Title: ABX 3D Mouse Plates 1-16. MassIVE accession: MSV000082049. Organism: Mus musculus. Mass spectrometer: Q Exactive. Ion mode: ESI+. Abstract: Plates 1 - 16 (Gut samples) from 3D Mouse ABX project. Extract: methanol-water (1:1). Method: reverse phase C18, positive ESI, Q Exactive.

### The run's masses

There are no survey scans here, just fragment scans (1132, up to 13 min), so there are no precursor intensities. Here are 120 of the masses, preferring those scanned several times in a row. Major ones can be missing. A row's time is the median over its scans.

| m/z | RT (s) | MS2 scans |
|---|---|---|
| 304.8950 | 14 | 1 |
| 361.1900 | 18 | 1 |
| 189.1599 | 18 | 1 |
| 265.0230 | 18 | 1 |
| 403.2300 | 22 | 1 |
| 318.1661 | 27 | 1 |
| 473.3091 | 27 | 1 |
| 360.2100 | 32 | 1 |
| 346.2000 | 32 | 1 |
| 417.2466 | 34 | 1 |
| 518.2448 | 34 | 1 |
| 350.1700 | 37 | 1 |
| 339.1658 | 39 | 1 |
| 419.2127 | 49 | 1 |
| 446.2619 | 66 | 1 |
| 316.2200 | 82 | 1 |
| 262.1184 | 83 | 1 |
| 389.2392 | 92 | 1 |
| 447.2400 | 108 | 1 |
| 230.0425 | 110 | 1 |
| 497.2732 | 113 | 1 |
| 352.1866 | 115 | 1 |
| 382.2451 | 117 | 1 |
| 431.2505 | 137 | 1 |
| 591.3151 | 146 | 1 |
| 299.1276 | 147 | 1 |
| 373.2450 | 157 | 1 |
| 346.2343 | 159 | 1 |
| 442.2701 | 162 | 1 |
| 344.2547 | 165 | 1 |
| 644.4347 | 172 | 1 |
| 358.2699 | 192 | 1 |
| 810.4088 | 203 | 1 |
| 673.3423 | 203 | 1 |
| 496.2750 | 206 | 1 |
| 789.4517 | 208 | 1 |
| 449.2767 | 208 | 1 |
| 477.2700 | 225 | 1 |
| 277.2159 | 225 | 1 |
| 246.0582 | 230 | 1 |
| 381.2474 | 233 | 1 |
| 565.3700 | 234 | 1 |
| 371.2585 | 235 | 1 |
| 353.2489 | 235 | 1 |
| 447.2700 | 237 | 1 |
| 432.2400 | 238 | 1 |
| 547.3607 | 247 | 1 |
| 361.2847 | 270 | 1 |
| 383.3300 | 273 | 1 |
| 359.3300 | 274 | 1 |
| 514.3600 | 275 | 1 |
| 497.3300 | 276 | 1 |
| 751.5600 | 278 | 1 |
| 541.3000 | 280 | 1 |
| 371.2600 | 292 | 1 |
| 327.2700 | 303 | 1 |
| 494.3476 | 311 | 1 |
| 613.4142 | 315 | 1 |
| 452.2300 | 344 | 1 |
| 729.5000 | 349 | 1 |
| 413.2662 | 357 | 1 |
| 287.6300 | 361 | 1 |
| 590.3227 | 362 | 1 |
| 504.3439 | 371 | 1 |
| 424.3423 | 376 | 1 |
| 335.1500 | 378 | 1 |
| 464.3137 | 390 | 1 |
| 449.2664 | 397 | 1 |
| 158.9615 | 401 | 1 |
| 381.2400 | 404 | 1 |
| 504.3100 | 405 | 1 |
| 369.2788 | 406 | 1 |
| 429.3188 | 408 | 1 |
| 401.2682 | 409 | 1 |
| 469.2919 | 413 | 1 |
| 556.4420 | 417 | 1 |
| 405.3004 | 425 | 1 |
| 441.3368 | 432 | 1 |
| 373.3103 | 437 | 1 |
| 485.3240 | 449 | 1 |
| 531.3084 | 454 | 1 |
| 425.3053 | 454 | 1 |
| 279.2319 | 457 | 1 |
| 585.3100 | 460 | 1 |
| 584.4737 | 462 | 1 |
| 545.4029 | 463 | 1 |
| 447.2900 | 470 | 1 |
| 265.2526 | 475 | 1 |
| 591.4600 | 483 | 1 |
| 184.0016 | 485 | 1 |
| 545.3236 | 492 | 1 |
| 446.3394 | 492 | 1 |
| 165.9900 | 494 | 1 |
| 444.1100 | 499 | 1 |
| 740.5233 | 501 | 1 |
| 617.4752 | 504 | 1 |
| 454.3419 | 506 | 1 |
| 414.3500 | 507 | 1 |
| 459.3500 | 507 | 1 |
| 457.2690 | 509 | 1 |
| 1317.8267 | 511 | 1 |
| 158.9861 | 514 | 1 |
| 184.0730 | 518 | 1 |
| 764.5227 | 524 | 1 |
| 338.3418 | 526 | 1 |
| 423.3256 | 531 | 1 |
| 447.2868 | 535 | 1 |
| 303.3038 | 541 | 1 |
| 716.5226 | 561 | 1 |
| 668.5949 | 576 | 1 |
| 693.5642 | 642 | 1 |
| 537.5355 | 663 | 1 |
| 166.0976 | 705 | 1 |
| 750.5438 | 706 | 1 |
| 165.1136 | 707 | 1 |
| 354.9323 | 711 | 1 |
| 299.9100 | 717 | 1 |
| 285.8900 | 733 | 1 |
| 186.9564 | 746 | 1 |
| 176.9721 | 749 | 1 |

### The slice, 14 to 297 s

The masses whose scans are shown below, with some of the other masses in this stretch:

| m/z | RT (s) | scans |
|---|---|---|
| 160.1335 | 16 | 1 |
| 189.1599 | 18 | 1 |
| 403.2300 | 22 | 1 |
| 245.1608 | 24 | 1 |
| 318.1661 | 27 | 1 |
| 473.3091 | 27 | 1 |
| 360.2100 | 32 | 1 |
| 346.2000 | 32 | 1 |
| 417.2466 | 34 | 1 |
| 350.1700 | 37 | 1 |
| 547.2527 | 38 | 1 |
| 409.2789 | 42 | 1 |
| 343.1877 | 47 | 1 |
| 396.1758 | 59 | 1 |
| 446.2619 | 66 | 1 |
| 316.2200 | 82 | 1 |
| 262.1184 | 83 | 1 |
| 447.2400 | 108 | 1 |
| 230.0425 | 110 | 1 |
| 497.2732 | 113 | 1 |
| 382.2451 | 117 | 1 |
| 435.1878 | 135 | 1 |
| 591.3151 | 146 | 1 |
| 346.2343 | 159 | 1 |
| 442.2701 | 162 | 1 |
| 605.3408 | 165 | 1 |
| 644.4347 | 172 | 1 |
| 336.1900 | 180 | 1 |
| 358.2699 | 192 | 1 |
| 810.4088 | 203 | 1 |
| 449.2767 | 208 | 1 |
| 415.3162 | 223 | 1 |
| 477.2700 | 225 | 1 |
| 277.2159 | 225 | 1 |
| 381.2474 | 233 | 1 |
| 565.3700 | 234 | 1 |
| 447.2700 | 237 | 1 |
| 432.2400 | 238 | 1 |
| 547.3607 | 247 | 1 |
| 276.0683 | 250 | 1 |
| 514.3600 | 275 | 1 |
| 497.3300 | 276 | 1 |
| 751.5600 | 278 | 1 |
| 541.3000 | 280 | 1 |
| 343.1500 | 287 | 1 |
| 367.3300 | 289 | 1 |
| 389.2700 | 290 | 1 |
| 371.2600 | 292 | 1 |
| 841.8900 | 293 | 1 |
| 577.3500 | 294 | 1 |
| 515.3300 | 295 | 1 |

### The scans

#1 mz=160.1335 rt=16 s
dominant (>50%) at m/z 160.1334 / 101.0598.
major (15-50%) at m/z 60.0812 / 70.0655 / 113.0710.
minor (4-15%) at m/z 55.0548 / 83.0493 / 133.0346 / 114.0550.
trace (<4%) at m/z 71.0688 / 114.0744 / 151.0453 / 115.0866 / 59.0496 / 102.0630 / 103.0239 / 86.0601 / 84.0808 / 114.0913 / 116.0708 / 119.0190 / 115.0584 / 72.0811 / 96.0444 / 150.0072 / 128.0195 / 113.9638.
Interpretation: Ion formula C8H18NO2+; adduct and structure open. Confidence 1.00.
Assigned peaks: 55.0548 C4H7+ | 60.0812 C3H10N+ | 70.0655 C4H8N+ | 83.0493 C5H7O+ | 101.0598 C5H9O2+ | 160.1334 precursor

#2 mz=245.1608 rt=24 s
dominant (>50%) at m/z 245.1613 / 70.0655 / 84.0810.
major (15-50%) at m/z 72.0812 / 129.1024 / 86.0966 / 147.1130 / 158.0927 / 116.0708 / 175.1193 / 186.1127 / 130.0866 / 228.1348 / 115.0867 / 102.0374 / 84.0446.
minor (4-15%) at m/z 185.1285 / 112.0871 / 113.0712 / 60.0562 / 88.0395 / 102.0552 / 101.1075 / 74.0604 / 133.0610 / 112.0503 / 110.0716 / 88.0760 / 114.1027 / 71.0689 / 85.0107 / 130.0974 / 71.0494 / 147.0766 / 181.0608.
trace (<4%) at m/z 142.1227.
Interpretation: Likely formula C10H20N4O3 ([M+H]+, ion C10H21N4O3+). Confidence 0.87.
Assigned peaks: 70.0655 C4H8N+ | 71.0494 C4H7O+ | 72.0812 C4H10N+ | 74.0604 C3H8NO+ | 84.0446 C4H6NO+ | 84.0810 C5H10N+ | 86.0966 C5H12N+ | 88.0395 C3H6NO2+ | 88.0760 C4H10NO+ | 101.1075 C5H13N2+ | 102.0552 C4H8NO2+ | 110.0716 C5H8N3+ | 112.0503 C4H6N3O+ | 112.0871 C5H10N3+ | 113.0712 C5H9N2O+ | 114.1027 C5H12N3+ | 115.0867 C5H11N2O+ | 116.0708 C5H10NO2+ | 129.1024 C6H13N2O+ | 130.0866 C6H12NO2+ | 130.0974 C5H12N3O+ | 133.0610 C4H9N2O3+ | 142.1227 C8H16NO+ | 147.0766 C5H11N2O3+ | 147.1130 C6H15N2O2+ | 158.0927 C6H12N3O2+ | 175.1193 C6H15N4O2+ | 185.1285 C9H17N2O2+ | 186.1127 C9H16NO3+ | 228.1348 C10H18N3O3+ | 245.1613 precursor
Structure candidates for C10H20N4O3 [M+H]+, most likely first: C4:0 N-Acyl Arginine, CCCC(=O)NC(CCCNC(=N)N)C(=O)O (in silico), p=0.07 | CC(C)C(=O)NC(CCCNC(=N)N)C(=O)O (in silico), p=0.04 | other, p=0.89

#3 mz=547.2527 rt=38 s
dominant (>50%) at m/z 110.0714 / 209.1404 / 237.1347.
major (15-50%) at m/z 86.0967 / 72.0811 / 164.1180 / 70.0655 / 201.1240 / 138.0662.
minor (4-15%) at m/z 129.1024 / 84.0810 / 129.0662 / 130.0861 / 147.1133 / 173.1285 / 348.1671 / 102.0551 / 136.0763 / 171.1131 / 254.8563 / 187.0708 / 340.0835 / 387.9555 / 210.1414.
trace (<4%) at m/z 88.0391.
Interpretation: Likely formula C25H34N6O8 ([M+H]+, ion C25H35N6O8+). Confidence 0.96.
Assigned peaks: 70.0655 C4H8N+ | 72.0811 C4H10N+ | 84.0810 C5H10N+ | 86.0967 C5H12N+ | 102.0551 C4H8NO2+ | 110.0714 C5H8N3+ | 129.0662 C5H9N2O2+ | 129.1024 C6H13N2O+ | 130.0861 C6H12NO2+ | 136.0763 C8H10NO+ | 138.0662 C6H8N3O+ | 147.1133 C6H15N2O2+ | 164.1180 C9H14N3+ | 171.1131 C8H15N2O2+ | 173.1285 C8H17N2O2+ | 187.0708 C7H11N2O4+ | 201.1240 C9H17N2O3+ | 209.1404 C10H17N4O+ | 237.1347 C11H17N4O2+ | 340.0835 C18H14NO6+
Structure candidates for C25H34N6O8 [M+H]+, most likely first: CC(C)C(NC(=O)C(N)Cc1cnc[nH]1)C(=O)NC(CCC(=O)O)C(=O)NC(Cc1ccc(O)cc1)C(=O)O (in silico), p=0.22 | other, p=0.78

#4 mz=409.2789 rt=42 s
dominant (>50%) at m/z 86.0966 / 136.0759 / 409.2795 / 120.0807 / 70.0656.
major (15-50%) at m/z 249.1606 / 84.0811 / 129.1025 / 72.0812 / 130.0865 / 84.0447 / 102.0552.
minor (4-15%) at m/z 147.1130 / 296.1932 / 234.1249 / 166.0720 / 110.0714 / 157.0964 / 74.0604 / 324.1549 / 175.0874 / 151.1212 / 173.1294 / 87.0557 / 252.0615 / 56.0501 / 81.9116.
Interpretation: Likely formula C19H38N4O4 ([M+Na]+, ion C19H38N4NaO4+). Another ion of the same compound would help confirm this. Confidence 0.91.
Assigned peaks: 56.0501 C3H6N+ | 70.0656 C4H8N+ | 72.0812 C4H10N+ | 74.0604 C3H8NO+ | 84.0447 C4H6NO+ | 84.0811 C5H10N+ | 86.0966 C5H12N+ | 87.0557 C3H7N2O+ | 102.0552 C4H8NO2+ | 110.0714 C5H8N3+ | 120.0807 C8H10N+ | 129.1025 C6H13N2O+ | 130.0865 C6H12NO2+ | 136.0759 C8H10NO+ | 147.1130 C6H15N2O2+ | 151.1212 C7H16N2Na+ | 157.0964 C7H13N2O2+ | 175.0874 C10H11N2O+ | 409.2795 precursor

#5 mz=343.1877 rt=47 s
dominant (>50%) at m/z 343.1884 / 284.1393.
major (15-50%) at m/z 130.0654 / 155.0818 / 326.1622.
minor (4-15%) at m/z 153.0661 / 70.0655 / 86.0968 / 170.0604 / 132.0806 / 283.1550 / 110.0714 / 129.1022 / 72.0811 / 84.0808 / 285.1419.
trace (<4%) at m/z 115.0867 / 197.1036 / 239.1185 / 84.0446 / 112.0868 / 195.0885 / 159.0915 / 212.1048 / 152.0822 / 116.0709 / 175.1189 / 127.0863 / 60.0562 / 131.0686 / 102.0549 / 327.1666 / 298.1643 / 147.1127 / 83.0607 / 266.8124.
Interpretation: Likely formula C17H22N6O2 ([M+H]+, ion C17H23N6O2+). Confidence 0.91.
Assigned peaks: 70.0655 C4H8N+ | 72.0811 C4H10N+ | 84.0808 C5H10N+ | 86.0968 C5H12N+ | 110.0714 C5H8N3+ | 115.0867 C5H11N2O+ | 129.1022 C6H13N2O+ | 130.0654 C9H8N+ | 132.0806 C9H10N+ | 153.0661 C7H9N2O2+ | 155.0818 C7H11N2O2+ | 170.0604 C11H8NO+ | 197.1036 C8H13N4O2+ | 239.1185 C15H15N2O+ | 283.1550 C16H19N4O+ | 284.1393 C16H18N3O2+ | 326.1622 C17H20N5O2+ | 343.1884 precursor
Structure candidates for C17H22N6O2 [M+H]+, most likely first: NC(N)=NCCCC1NC(=O)C(Cc2c[nH]c3ccccc23)NC1=O, p=0.50 | other, p=0.50

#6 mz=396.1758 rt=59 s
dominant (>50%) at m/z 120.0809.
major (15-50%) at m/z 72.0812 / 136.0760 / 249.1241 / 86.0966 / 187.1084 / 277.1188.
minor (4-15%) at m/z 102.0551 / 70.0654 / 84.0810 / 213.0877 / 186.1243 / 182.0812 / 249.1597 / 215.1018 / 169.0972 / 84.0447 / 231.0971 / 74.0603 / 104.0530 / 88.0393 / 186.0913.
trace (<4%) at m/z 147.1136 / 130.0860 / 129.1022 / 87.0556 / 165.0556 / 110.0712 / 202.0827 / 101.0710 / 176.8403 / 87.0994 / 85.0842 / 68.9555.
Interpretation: Likely formula C18H25N3O7 ([M+H]+, ion C18H26N3O7+). Confidence 0.98.
Assigned peaks: 70.0654 C4H8N+ | 72.0812 C4H10N+ | 74.0603 C3H8NO+ | 84.0447 C4H6NO+ | 84.0810 C5H10N+ | 86.0966 C5H12N+ | 88.0393 C3H6NO2+ | 102.0551 C4H8NO2+ | 120.0809 C8H10N+ | 136.0760 C8H10NO+ | 169.0972 C8H13N2O2+ | 182.0812 C9H12NO3+ | 186.0913 C12H12NO+ | 186.1243 C8H16N3O2+ | 187.1084 C8H15N2O3+ | 213.0877 C9H13N2O4+ | 231.0971 C9H15N2O5+ | 249.1241 C13H17N2O3+ | 249.1597 C14H21N2O2+ | 277.1188 C14H17N2O4+
Structure candidates for C18H25N3O7 [M+H]+, most likely first: Val-Asp-Tyr, CC(C)C(N)C(=O)NC(CC(=O)O)C(=O)NC(Cc1ccc(O)cc1)C(=O)O, p=0.49 | other, p=0.51

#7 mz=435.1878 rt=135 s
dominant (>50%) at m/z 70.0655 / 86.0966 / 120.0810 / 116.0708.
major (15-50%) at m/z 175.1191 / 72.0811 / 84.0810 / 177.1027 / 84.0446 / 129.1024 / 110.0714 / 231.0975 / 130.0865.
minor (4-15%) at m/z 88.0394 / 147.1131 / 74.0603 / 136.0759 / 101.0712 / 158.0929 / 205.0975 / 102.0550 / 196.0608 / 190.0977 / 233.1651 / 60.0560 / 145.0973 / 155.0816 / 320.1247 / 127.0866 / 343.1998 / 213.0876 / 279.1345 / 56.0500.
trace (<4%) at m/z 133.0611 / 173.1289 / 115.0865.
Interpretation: Likely formula C20H26N4O7 ([M+H]+, ion C20H27N4O7+). Confidence 0.93.
Assigned peaks: 56.0500 C3H6N+ | 70.0655 C4H8N+ | 72.0811 C4H10N+ | 74.0603 C3H8NO+ | 84.0446 C4H6NO+ | 84.0810 C5H10N+ | 86.0966 C5H12N+ | 88.0394 C3H6NO2+ | 101.0712 C4H9N2O+ | 102.0550 C4H8NO2+ | 110.0714 C5H8N3+ | 116.0708 C5H10NO2+ | 120.0810 C8H10N+ | 127.0866 C6H11N2O+ | 129.1024 C6H13N2O+ | 130.0865 C6H12NO2+ | 136.0759 C8H10NO+ | 145.0973 C6H13N2O2+ | 147.1131 C6H15N2O2+ | 155.0816 C7H11N2O2+ | 158.0929 C6H12N3O2+ | 175.1191 C6H15N4O2+ | 177.1027 C10H13N2O+ | 190.0977 C10H12N3O+ | 196.0608 C9H10NO4+ | 205.0975 C11H13N2O2+ | 213.0876 C9H13N2O4+ | 231.0975 C9H15N2O5+ | 233.1651 C14H21N2O+ | 279.1345 C14H19N2O4+ | 320.1247 C15H18N3O5+
Structure candidates for C20H26N4O7 [M+H]+, most likely first: NCC(=O)NC(Cc1ccccc1)C(=O)NC(CC(=O)O)C(=O)N1CCCC1C(=O)O (in silico), p=0.22 | other, p=0.78

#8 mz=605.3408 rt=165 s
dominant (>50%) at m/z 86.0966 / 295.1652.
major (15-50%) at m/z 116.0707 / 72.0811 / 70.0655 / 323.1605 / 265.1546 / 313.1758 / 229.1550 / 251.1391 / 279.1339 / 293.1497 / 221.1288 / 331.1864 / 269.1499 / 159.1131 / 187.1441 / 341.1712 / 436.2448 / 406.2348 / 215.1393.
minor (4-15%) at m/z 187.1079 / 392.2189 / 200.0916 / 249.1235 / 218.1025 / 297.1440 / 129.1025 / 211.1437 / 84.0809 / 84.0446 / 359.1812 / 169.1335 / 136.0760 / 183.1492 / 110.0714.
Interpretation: Likely formula C27H48N4O11 ([M+H]+, ion C27H49N4O11+). Confidence 0.91. Likely class: Carboxylic acids and derivatives.
Assigned peaks: 70.0655 C4H8N+ | 72.0811 C4H10N+ | 84.0446 C4H6NO+ | 84.0809 C5H10N+ | 86.0966 C5H12N+ | 110.0714 C5H8N3+ | 116.0707 C5H10NO2+ | 129.1025 C6H13N2O+ | 136.0760 C8H10NO+ | 159.1131 C7H15N2O2+ | 169.1335 C9H17N2O+ | 183.1492 C10H19N2O+ | 187.1079 C8H15N2O3+ | 187.1441 C9H19N2O2+ | 200.0916 C9H14NO4+ | 211.1437 C11H19N2O2+ | 215.1393 C10H19N2O3+ | 218.1025 C9H16NO5+ | 221.1288 C12H17N2O2+ | 229.1550 C11H21N2O3+ | 249.1235 C13H17N2O3+ | 251.1391 C13H19N2O3+ | 265.1546 C14H21N2O3+ | 269.1499 C13H21N2O4+ | 279.1339 C14H19N2O4+ | 293.1497 C15H21N2O4+ | 295.1652 C15H23N2O4+ | 297.1440 C14H21N2O5+ | 313.1758 C15H25N2O5+ | 323.1605 C16H23N2O5+ | 331.1864 C15H27N2O6+ | 341.1712 C16H25N2O6+ | 359.1812 C16H27N2O7+ | 392.2189 C22H32O6+• | 406.2348 C23H34O6+• | 436.2448 C24H36O7+•

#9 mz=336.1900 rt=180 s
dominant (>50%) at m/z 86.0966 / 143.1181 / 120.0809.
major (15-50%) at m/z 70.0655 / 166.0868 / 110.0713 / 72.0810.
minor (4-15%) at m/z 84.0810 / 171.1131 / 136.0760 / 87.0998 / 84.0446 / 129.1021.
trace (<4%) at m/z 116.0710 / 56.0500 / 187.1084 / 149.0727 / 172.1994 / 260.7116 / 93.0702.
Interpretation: Likely formula C17H25N3O4 ([M+H]+, ion C17H26N3O4+). Confidence 0.95.
Assigned peaks: 70.0655 C4H8N+ | 72.0810 C4H10N+ | 84.0446 C4H6NO+ | 84.0810 C5H10N+ | 86.0966 C5H12N+ | 110.0713 C5H8N3+ | 120.0809 C8H10N+ | 129.1021 C6H13N2O+ | 136.0760 C8H10NO+ | 143.1181 C7H15N2O+ | 166.0868 C9H12NO2+ | 171.1131 C8H15N2O2+
Structure candidates for C17H25N3O4 [M+H]+, most likely first: Gly-Leu-Phe, CC(C)CC(NC(=O)CN)C(=O)NC(Cc1ccccc1)C(=O)O, p=0.20 | Leu-Gly-Phe, CC(C)CC(N)C(=O)NCC(=O)NC(Cc1ccccc1)C(=O)O, p=0.05 | Val-Ala-Phe, CC(NC(=O)C(N)C(C)C)C(=O)NC(Cc1ccccc1)C(=O)O, p=0.04 | other, p=0.71

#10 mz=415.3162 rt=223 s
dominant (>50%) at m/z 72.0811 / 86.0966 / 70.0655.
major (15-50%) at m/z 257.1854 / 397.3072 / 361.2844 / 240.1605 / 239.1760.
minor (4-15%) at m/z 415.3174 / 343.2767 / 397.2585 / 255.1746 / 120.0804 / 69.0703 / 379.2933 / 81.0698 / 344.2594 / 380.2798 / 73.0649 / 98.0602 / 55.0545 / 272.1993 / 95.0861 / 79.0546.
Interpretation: Likely formula C22H42N2O5 ([M+H]+, ion C22H43N2O5+). Confidence 0.86.
Assigned peaks: 55.0545 C4H7+ | 69.0703 C5H9+ | 70.0655 C4H8N+ | 72.0811 C4H10N+ | 73.0649 C4H9O+ | 79.0546 C6H7+ | 81.0698 C6H9+ | 86.0966 C5H12N+ | 95.0861 C7H11+ | 98.0602 C5H8NO+ | 120.0804 C8H10N+ | 239.1760 C13H23N2O2+ | 240.1605 C13H22NO3+ | 257.1854 C13H25N2O3+ | 344.2594 C22H34NO2+ | 361.2844 C22H37N2O2+ | 380.2798 C22H38NO4+ | 397.3072 C22H41N2O4+ | 415.3174 precursor

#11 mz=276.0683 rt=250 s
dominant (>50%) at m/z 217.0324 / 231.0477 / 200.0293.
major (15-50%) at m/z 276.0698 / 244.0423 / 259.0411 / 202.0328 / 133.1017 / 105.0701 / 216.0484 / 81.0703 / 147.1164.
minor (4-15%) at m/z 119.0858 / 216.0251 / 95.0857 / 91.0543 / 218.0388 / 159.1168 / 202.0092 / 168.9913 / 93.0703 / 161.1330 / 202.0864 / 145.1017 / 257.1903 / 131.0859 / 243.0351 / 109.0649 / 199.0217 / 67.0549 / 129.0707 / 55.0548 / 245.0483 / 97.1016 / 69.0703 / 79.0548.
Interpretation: Ion formula C14H14NO3S+; adduct and structure open. Confidence 0.90.
Assigned peaks: 55.0548 C4H7+ | 67.0549 C5H7+ | 69.0703 C5H9+ | 79.0548 C6H7+ | 81.0703 C6H9+ | 91.0543 C7H7+ | 93.0703 C7H9+ | 105.0701 C8H9+ | 109.0649 C7H9O+ | 119.0858 C9H11+ | 129.0707 C10H9+ | 131.0859 C10H11+ | 145.1017 C11H13+ | 199.0217 C12H7OS+ | 200.0293 C12H8OS+• | 202.0092 C11H6O2S+• | 202.0328 C11H8NOS+ | 202.0864 C12H12NO2+ | 216.0251 C12H8O2S+• | 216.0484 C12H10NOS+ | 217.0324 C12H9O2S+ | 231.0477 C13H11O2S+ | 244.0423 C13H10NO2S+ | 276.0698 precursor

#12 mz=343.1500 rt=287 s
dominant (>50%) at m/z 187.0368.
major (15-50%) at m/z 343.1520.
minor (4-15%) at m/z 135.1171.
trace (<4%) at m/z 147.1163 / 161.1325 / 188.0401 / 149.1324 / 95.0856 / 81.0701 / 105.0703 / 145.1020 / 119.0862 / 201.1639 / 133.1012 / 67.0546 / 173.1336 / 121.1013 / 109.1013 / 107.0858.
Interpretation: Likely formula C18H24O5 ([M+Na]+, ion C18H24NaO5+). Confidence 0.90.
Assigned peaks: 135.1171 C10H15+ | 187.0368 C9H8NaO3+ | 343.1520 precursor

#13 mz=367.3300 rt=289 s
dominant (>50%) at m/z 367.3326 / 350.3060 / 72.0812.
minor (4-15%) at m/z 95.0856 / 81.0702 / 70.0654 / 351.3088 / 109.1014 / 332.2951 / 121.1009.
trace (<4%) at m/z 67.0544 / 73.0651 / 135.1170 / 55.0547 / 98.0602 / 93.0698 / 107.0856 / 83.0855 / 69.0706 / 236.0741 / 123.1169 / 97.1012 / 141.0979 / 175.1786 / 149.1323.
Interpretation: Tentatively the lipid FA 18:2;O amide of putrescine (C22H42N2O2, [M+H]+). Confidence 0.71.
Assigned peaks: 70.0654 C4H8N+ | 72.0812 C4H10N+ | 81.0702 C6H9+ | 95.0856 C7H11+ | 109.1014 C8H13+ | 121.1009 C9H13+ | 332.2951 C22H38NO+ | 350.3060 C22H40NO2+ | 367.3326 precursor

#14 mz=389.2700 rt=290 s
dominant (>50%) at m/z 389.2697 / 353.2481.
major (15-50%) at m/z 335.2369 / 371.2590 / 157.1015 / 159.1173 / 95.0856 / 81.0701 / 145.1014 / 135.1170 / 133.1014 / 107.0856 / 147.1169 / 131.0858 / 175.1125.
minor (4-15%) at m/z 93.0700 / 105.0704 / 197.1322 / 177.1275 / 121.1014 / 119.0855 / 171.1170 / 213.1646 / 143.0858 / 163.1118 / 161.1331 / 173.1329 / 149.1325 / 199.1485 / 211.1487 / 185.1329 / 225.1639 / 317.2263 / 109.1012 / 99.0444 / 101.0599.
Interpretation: Likely formula C24H40O6 ([M+H-2H2O]+, ion C24H37O4+). Confidence 0.81.
Assigned peaks: 81.0701 C6H9+ | 93.0700 C7H9+ | 95.0856 C7H11+ | 99.0444 C5H7O2+ | 101.0599 C5H9O2+ | 105.0704 C8H9+ | 107.0856 C8H11+ | 109.1012 C8H13+ | 119.0855 C9H11+ | 121.1014 C9H13+ | 131.0858 C10H11+ | 133.1014 C10H13+ | 135.1170 C10H15+ | 143.0858 C11H11+ | 145.1014 C11H13+ | 147.1169 C11H15+ | 149.1325 C11H17+ | 157.1015 C12H13+ | 159.1173 C12H15+ | 161.1331 C12H17+ | 163.1118 C11H15O+ | 171.1170 C13H15+ | 173.1329 C13H17+ | 175.1125 C12H15O+ | 177.1275 C12H17O+ | 185.1329 C14H17+ | 197.1322 C15H17+ | 199.1485 C15H19+ | 211.1487 C16H19+ | 213.1646 C16H21+ | 225.1639 C17H21+ | 317.2263 C24H29+ | 335.2369 C24H31O+ | 353.2481 C24H33O2+ | 371.2590 C24H35O3+ | 389.2697 precursor
Structure candidates, most likely first: 3beta,7alpha,12alpha-Trihydroxychol-5-en-24-oic Acid, CC(CCC(=O)O)C1CCC2C3C(O)C=C4CC(O)CCC4(C)C3CC(O)C12C as [M+H-H2O]+, p=0.11 | CC(CCC(=O)O)C1CCC2C3C(O)C(O)C4CC(O)CCC4(C)C3CC(O)C12C as [M+H-2H2O]+, p=0.05 | CC(CCC(=O)O)C1CCC2C3C(=O)C(O)C4CC(O)CCC4(C)C3CCC12C as [M+H-H2O]+, p=0.04 | other, p=0.80

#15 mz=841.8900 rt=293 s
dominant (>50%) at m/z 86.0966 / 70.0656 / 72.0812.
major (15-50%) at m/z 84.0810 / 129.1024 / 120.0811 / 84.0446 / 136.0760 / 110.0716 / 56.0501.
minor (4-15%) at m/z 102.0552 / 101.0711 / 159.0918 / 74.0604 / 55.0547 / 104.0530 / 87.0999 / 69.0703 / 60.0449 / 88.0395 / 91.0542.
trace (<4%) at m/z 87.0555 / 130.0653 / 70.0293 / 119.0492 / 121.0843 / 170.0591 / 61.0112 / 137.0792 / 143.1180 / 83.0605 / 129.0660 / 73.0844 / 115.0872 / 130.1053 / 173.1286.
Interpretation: Low-mass fragments fit 159.0918 C10H11N2+, 136.0760 C8H10NO+, 129.1024 C6H13N2O+, 120.0811 C8H10N+, 110.0716 C5H8N3+, 102.0552 C4H8NO2+, 101.0711 C4H9N2O+, 91.0542 C7H7+, 88.0395 C3H6NO2+, 86.0966 C5H12N+, 84.0810 C5H10N+, 84.0446 C4H6NO+, 74.0604 C3H8NO+, 72.0812 C4H10N+, 70.0656 C4H8N+, 69.0703 C5H9+, 60.0449 C2H6NO+, 56.0501 C3H6N+, 55.0547 C4H7+.

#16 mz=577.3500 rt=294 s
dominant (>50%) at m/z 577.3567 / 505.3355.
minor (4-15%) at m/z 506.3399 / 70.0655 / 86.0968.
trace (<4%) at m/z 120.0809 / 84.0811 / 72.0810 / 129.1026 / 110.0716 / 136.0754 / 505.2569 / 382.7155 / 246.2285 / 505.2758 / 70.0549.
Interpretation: Low-mass fragments fit 86.0968 C5H12N+, 70.0655 C4H8N+.

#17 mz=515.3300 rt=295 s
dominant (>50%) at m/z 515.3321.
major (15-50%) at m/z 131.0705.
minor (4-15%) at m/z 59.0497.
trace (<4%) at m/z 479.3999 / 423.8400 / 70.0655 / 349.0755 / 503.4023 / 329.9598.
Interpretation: Low-mass fragments fit 131.0705 C6H11O3+, 70.0655 C4H8N+, 59.0497 C3H7O+. Formula candidates: C30H47N2O3S+ 0.30.

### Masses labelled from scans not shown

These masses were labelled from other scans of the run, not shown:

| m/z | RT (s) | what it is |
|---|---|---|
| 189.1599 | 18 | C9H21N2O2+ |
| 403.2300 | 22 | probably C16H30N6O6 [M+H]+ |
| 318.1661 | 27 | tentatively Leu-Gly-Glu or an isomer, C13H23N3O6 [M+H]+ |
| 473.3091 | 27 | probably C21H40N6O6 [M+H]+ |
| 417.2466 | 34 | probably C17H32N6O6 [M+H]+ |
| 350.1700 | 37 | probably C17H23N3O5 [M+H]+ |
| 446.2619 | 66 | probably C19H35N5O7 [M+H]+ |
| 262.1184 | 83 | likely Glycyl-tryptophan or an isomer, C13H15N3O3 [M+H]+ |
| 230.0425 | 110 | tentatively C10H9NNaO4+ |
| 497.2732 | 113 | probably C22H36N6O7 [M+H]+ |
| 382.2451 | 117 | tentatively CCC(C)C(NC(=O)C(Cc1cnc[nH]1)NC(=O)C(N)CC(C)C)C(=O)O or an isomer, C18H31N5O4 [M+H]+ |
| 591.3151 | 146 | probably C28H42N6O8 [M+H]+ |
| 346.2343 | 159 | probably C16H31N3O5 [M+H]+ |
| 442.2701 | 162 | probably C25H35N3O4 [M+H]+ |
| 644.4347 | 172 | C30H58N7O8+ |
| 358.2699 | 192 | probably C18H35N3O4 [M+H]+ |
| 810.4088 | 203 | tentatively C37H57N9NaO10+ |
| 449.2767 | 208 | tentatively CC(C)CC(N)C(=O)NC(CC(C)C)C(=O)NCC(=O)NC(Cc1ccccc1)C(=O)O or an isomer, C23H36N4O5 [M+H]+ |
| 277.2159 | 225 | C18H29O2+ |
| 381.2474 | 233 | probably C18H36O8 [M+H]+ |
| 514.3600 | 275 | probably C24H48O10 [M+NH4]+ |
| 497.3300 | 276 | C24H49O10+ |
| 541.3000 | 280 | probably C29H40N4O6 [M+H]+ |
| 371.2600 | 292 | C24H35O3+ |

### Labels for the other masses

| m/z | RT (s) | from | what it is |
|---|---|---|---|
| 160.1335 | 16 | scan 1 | C8H18NO2+ |
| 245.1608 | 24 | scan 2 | probably C10H20N4O3 [M+H]+ |
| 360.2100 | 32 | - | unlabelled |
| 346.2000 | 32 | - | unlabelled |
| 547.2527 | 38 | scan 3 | probably C25H34N6O8 [M+H]+ |
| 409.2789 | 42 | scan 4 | probably C19H38N4O4 [M+Na]+ |
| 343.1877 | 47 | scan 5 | probably C17H22N6O2 [M+H]+ |
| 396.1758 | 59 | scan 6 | probably C18H25N3O7 [M+H]+ |
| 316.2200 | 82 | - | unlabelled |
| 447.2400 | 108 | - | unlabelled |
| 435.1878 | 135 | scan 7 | probably C20H26N4O7 [M+H]+ |
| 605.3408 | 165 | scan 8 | probably C27H48N4O11 [M+H]+ |
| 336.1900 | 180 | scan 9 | probably C17H25N3O4 [M+H]+ |
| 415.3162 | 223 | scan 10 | probably C22H42N2O5 [M+H]+ |
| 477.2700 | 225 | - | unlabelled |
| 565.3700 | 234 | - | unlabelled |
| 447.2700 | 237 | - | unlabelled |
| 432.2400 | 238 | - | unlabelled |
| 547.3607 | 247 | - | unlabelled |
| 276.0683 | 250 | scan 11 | C14H14NO3S+ |
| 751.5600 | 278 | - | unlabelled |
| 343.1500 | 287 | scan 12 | probably C18H24O5 [M+Na]+ |
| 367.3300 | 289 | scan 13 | tentatively FA 18:2;O amide of putrescine, C22H42N2O2 [M+H]+ |
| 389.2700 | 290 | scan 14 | probably C24H40O6 [M+H-2H2O]+ |
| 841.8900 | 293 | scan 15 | unlabelled |
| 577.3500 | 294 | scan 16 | unlabelled |
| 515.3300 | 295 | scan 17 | unlabelled |